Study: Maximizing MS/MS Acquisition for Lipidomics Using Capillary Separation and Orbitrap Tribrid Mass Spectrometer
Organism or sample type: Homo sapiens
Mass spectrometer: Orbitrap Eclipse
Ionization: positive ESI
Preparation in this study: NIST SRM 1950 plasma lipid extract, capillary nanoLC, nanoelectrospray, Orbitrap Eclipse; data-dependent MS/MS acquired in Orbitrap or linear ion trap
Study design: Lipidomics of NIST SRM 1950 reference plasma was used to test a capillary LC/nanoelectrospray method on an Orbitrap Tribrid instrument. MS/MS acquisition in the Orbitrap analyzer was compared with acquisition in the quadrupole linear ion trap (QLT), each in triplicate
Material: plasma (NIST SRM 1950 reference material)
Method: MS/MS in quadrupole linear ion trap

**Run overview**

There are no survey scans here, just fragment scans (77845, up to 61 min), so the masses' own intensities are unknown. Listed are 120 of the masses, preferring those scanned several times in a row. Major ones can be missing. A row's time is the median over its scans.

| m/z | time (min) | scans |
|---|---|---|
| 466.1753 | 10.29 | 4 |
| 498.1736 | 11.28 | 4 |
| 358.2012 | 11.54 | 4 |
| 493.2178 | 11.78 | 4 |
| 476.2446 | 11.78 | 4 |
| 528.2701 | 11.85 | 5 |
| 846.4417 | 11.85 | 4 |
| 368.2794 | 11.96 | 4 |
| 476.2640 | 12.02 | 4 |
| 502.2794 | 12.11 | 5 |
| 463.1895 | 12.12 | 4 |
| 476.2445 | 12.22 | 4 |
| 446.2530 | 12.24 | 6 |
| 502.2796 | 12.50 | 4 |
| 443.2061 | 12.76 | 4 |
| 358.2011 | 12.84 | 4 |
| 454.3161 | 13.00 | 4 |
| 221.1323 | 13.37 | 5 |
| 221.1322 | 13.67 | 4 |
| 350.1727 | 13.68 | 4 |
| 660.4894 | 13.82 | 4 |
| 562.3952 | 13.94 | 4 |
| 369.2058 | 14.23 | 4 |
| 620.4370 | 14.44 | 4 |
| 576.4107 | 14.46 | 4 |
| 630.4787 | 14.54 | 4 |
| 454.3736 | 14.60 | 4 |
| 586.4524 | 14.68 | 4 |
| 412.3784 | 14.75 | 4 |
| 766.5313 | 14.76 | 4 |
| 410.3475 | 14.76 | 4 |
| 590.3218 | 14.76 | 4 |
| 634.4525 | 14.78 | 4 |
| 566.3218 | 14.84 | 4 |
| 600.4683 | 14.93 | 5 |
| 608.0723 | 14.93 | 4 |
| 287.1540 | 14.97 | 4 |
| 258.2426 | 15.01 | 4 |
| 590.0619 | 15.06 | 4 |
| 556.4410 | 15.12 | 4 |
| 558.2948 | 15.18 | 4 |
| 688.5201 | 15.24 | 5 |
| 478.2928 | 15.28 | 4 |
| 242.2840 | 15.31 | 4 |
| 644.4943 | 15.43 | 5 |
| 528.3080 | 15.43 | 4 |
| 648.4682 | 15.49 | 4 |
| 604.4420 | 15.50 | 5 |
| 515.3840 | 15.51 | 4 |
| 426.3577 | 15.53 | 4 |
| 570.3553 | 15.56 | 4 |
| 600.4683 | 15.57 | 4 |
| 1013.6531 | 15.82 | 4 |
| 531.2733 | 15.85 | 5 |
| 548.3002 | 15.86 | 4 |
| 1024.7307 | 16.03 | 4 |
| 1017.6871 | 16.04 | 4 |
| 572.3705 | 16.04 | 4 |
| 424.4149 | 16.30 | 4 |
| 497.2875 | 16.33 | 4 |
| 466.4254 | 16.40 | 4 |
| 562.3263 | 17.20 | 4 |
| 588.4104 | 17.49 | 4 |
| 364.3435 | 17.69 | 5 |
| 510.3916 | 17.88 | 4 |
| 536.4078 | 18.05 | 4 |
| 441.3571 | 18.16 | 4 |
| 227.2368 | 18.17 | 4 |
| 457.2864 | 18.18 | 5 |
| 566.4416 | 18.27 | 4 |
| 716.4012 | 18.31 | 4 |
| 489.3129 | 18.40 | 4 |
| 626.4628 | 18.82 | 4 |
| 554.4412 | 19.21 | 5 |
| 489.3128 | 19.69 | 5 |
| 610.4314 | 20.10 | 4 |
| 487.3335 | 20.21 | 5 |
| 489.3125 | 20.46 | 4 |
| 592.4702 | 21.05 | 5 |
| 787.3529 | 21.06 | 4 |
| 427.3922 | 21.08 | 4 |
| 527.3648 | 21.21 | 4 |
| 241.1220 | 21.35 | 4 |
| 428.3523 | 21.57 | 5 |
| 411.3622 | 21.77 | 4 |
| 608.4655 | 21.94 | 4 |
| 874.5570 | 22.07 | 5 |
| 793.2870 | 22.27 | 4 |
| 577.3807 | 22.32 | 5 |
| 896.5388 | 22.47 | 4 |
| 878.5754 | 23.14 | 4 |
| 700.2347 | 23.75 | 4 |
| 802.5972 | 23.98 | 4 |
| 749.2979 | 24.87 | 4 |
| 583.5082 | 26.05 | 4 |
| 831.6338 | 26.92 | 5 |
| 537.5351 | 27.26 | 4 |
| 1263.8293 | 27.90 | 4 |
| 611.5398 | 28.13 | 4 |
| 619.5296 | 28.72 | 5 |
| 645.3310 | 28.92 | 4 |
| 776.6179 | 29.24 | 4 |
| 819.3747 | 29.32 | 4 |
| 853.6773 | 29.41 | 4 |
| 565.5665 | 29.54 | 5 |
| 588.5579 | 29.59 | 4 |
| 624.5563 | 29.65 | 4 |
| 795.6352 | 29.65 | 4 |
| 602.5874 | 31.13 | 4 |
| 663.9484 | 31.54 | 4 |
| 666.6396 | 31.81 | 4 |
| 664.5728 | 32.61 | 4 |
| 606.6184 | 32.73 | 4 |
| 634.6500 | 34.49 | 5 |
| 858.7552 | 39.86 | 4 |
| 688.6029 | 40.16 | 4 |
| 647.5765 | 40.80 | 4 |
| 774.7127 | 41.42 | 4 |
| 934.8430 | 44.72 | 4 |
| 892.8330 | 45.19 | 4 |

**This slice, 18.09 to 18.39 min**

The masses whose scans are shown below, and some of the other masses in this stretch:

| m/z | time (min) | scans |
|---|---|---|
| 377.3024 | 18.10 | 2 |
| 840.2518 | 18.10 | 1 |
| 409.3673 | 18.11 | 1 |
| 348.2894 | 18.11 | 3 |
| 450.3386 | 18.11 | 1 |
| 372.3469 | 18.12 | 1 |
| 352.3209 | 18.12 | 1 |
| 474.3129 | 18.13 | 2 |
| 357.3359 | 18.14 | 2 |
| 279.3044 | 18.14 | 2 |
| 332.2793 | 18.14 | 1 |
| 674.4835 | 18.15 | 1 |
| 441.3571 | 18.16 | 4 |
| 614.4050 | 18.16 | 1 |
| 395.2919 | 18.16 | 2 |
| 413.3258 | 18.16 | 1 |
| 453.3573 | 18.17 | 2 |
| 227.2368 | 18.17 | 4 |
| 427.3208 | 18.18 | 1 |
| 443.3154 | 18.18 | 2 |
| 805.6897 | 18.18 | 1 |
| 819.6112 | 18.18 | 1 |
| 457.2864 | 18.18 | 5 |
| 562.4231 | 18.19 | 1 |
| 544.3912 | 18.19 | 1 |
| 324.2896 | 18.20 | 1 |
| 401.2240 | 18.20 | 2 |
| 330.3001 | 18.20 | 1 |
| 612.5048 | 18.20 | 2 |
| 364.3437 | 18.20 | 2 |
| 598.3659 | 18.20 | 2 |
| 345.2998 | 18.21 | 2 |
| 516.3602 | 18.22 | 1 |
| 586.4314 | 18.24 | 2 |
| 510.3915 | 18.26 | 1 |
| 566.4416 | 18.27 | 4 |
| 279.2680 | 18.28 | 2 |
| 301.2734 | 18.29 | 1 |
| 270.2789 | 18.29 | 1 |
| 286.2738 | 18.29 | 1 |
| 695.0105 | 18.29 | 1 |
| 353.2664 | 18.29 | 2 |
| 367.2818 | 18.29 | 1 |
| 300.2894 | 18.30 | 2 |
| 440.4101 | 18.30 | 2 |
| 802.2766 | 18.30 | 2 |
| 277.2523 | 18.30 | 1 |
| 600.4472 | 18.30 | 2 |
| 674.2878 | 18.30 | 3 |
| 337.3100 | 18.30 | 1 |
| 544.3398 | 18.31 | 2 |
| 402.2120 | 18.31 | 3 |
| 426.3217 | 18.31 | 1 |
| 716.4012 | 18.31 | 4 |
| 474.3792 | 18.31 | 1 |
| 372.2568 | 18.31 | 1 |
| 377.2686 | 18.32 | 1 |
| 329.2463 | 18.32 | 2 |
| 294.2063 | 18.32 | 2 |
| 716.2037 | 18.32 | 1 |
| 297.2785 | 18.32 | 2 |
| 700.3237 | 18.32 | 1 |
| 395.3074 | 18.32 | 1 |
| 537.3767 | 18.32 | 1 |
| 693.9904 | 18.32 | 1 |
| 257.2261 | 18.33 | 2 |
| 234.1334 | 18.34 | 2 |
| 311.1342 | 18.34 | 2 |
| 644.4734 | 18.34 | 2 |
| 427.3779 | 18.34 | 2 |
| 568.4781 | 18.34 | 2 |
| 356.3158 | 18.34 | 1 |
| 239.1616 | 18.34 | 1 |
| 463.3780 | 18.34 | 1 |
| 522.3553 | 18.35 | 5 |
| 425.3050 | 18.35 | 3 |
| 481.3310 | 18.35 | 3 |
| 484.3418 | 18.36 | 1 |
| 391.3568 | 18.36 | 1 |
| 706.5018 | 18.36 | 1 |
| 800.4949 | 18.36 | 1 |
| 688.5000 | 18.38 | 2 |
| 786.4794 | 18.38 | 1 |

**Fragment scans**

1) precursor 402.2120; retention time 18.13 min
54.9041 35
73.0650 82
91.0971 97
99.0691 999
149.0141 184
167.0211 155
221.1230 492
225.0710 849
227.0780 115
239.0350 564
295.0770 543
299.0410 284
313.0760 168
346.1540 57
Likely siloxane background ion. This scan alone may not settle the call.

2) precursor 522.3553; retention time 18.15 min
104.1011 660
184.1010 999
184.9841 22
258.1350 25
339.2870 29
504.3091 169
Ion formula probably C26H53NO7P+.

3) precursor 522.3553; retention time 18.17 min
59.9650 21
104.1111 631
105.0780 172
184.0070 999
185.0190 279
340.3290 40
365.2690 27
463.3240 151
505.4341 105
Ion formula probably C26H53NO7P+.

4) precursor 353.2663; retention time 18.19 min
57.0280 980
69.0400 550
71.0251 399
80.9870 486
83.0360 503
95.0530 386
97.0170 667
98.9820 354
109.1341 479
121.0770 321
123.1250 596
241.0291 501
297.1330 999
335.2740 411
Unknown.

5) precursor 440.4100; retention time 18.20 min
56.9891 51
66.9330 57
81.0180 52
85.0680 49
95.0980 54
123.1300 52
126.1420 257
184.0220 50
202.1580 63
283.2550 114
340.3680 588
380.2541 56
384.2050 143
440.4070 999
Ion formula probably C27H54NO3+.
Peak assignments:
  440.4070 C27H54NO3+ precursor
  202.1580 C14H20N+

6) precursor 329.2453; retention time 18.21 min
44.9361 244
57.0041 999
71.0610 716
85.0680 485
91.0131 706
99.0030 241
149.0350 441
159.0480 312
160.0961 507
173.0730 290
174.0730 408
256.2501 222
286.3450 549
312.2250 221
Ion formula probably C20H34NaO2+. Another ion of the same compound would help confirm this. Some main peaks are unassigned, so the spectrum may be mixed.

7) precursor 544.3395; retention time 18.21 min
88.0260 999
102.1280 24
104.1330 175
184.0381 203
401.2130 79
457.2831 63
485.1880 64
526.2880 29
Ion formula probably C26H52NNaO7P+. Another ion of the same compound would help confirm this. Some main peaks are unassigned, so the spectrum may be mixed.

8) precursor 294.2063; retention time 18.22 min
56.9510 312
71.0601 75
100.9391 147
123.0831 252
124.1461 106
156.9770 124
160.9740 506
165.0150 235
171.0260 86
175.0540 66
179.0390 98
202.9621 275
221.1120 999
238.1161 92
Ion formula probably C17H28NO3+. Some main peaks are unassigned, so the spectrum may be mixed.

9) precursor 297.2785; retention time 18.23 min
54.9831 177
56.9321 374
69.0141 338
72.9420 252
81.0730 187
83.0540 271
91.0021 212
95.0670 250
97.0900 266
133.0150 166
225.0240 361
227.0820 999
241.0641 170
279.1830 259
No annotation.

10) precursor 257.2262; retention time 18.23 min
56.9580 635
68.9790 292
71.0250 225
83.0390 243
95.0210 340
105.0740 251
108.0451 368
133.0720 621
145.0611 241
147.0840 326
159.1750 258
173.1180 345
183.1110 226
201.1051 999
Unknown.

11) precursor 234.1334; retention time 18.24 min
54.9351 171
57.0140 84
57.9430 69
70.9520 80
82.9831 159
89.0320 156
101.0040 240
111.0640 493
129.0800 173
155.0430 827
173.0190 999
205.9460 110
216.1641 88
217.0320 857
Ion formula probably C10H20NO5+. This scan alone may not settle the call. Some main peaks are unassigned, so the spectrum may be mixed.

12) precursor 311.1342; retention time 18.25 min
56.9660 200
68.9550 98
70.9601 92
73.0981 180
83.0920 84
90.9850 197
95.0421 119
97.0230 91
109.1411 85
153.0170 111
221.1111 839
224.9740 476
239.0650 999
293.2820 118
Likely siloxane background ion. This scan alone may not settle the call.

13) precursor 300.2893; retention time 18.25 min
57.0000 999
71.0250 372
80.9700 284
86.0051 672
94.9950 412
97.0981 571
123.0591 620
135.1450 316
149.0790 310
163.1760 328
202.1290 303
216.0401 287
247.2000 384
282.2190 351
Ion formula probably C18H38NO2+. Some main peaks are unassigned, so the spectrum may be mixed.

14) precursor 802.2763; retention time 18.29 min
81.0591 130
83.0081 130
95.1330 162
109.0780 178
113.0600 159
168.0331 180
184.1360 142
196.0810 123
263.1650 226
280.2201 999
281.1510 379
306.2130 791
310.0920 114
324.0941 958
Ion formula probably C35H48NO20+. This scan alone may not settle the call.

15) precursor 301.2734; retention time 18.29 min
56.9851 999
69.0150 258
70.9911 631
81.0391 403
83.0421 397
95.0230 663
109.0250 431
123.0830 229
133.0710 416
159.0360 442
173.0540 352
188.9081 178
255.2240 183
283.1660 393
Ion formula C18H37O3+; adduct and structure open. This scan alone may not settle the call.

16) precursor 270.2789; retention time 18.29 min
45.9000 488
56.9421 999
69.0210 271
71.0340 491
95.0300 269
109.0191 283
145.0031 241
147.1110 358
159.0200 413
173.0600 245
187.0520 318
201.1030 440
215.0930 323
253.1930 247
Ion formula probably C17H36NO+. Some main peaks are unassigned, so the spectrum may be mixed.

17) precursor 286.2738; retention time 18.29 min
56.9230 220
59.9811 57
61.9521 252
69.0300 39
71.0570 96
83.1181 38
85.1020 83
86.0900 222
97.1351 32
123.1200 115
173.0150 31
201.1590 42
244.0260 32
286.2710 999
No confident match or formula.

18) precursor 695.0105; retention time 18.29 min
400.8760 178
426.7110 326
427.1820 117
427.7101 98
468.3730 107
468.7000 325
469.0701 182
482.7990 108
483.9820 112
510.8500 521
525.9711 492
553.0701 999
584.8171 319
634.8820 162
Likely inorganic or metal-containing ion.

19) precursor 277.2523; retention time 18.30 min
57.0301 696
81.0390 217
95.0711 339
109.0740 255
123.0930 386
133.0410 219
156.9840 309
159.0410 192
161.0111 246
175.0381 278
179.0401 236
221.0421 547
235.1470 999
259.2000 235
Ion formula C19H33O+; adduct and structure open. This scan alone may not settle the call. Some main peaks are unassigned, so the spectrum may be mixed.

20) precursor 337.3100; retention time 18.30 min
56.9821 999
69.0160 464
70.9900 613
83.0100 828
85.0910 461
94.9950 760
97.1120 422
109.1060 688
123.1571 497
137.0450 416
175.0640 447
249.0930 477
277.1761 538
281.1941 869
No confident match or formula.

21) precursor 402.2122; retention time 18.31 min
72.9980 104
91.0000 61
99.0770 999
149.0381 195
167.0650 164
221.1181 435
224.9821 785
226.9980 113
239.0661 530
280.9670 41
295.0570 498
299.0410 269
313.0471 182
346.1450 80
Likely siloxane background ion. This scan alone may not settle the call.

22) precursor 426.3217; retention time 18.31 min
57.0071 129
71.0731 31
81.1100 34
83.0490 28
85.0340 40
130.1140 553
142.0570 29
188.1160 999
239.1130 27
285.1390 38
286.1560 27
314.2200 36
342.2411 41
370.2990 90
Ion formula probably C24H44NO5+. This scan alone may not settle the call. Some main peaks are unassigned, so the spectrum may be mixed.

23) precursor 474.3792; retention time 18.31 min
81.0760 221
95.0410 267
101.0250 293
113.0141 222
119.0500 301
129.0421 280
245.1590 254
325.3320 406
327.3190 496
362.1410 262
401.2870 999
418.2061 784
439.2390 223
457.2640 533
Not annotated.

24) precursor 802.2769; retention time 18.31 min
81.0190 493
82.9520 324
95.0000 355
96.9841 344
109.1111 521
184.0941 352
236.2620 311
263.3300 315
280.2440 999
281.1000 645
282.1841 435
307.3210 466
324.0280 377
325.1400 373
Ion formula probably C35H48NO20+. This scan alone may not settle the call. Some main peaks are unassigned, so the spectrum may be mixed.

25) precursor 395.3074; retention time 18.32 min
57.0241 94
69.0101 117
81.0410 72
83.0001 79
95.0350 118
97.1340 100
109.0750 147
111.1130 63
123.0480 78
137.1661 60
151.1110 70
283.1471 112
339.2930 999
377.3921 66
Not annotated.

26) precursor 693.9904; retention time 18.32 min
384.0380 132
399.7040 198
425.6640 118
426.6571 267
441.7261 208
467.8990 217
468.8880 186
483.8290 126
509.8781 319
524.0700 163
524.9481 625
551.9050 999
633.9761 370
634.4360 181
Likely inorganic or metal-containing ion.

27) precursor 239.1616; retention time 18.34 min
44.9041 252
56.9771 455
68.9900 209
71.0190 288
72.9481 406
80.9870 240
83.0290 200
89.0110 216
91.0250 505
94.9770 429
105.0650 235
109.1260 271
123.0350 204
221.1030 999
Not annotated.

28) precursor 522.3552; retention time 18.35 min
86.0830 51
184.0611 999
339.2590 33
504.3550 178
Ion formula C26H53NO7P+; adduct and structure open. This scan alone may not settle the call.

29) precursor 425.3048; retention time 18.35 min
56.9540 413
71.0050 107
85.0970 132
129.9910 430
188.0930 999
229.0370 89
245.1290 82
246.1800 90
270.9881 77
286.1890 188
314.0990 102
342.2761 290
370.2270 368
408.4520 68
Ion formula C28H41O3+; adduct and structure open. This scan alone may not settle the call. Some main peaks are unassigned, so the spectrum may be mixed.

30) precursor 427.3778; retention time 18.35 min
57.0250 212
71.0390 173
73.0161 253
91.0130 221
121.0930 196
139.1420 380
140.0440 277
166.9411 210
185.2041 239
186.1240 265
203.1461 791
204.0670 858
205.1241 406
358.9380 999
Ion formula C26H51O4+; adduct and structure open. This scan alone may not settle the call. Some main peaks are unassigned, so the spectrum may be mixed.

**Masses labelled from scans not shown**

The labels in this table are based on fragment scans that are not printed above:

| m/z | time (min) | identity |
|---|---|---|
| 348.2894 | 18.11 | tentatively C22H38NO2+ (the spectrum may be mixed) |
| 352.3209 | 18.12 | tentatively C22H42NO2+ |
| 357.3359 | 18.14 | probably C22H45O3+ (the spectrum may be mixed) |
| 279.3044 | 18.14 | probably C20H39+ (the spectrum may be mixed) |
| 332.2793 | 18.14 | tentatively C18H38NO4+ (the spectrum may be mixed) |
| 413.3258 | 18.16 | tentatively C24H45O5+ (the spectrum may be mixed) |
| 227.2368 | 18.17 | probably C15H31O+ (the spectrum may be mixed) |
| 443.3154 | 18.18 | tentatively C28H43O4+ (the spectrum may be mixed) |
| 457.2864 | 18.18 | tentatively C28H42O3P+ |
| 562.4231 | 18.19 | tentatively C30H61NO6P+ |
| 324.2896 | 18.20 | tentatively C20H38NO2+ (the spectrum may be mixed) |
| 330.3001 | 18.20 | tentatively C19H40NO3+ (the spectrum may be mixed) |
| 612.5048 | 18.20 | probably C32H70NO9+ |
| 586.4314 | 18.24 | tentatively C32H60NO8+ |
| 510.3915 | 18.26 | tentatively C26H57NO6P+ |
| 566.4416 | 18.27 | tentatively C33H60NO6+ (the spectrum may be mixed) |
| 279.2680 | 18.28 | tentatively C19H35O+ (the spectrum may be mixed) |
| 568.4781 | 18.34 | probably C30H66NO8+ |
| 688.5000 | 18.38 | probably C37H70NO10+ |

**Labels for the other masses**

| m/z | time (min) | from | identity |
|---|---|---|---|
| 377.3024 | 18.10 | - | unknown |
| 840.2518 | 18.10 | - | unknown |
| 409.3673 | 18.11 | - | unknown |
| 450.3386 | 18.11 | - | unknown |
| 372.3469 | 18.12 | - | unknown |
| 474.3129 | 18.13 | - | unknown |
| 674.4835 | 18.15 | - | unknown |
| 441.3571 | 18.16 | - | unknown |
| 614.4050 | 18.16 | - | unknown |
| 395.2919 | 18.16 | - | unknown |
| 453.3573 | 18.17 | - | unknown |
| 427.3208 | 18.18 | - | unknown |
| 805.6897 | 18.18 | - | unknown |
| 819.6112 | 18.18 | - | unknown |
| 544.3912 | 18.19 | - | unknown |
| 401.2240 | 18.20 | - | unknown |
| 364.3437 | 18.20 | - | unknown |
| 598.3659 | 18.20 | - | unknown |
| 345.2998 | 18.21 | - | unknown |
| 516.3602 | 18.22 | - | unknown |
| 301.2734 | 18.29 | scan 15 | probably C18H37O3+ |
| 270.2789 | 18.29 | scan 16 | tentatively C17H36NO+ (the spectrum may be mixed) |
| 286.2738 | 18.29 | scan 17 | unknown |
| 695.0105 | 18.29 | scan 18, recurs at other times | probably an inorganic or metal-containing ion (perhaps background, or a peak's tail) |
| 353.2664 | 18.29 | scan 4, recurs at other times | unknown (perhaps background, or a peak's tail) |
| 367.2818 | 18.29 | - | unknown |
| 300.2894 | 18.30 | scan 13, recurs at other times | tentatively C18H38NO2+ (the spectrum may be mixed) (perhaps background, or a peak's tail) |
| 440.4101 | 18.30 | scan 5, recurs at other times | tentatively C27H54NO3+ (perhaps background, or a peak's tail) |
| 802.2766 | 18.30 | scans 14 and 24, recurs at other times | tentatively C35H48NO20+ (perhaps background, or a peak's tail) |
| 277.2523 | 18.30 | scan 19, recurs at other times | probably C19H33O+ (the spectrum may be mixed) (perhaps background, or a peak's tail) |
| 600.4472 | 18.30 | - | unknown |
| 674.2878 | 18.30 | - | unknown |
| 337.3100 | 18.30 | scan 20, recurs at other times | unknown (perhaps background, or a peak's tail) |
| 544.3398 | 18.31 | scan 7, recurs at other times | tentatively C26H52NNaO7P+ (the spectrum may be mixed) (perhaps background, or a peak's tail) |
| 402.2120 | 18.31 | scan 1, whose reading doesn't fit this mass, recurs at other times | unknown (perhaps background, or a peak's tail) |
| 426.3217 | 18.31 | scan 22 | tentatively C24H44NO5+ (the spectrum may be mixed) |
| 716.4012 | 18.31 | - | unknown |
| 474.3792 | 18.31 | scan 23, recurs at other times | unknown (perhaps background, or a peak's tail) |
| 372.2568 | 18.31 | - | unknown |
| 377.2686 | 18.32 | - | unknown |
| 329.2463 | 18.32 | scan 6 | tentatively C20H34NaO2+ (the spectrum may be mixed) |
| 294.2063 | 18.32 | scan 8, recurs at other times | tentatively C17H28NO3+ (the spectrum may be mixed) (perhaps background, or a peak's tail) |
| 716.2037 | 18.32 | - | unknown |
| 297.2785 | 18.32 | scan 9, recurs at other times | unknown (perhaps background, or a peak's tail) |
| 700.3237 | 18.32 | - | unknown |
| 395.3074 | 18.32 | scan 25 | unknown |
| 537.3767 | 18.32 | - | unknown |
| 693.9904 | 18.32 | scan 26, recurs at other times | probably an inorganic or metal-containing ion (perhaps background, or a peak's tail) |
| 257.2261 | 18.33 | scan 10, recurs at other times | unknown (perhaps background, or a peak's tail) |
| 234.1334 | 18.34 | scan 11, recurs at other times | tentatively C10H20NO5+ (the spectrum may be mixed) (perhaps background, or a peak's tail) |
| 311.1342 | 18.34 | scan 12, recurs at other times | probably a siloxane background ion (perhaps background, or a peak's tail) |
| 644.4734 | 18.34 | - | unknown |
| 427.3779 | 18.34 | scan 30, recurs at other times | probably C26H51O4+ (the spectrum may be mixed) (perhaps background, or a peak's tail) |
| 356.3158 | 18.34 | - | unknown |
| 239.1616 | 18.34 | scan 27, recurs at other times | unknown (perhaps background, or a peak's tail) |
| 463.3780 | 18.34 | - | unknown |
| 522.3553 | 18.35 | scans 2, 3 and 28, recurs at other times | tentatively C26H53NO7P+ (perhaps background, or a peak's tail) |
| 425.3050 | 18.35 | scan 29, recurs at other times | probably C28H41O3+ (the spectrum may be mixed) (perhaps background, or a peak's tail) |
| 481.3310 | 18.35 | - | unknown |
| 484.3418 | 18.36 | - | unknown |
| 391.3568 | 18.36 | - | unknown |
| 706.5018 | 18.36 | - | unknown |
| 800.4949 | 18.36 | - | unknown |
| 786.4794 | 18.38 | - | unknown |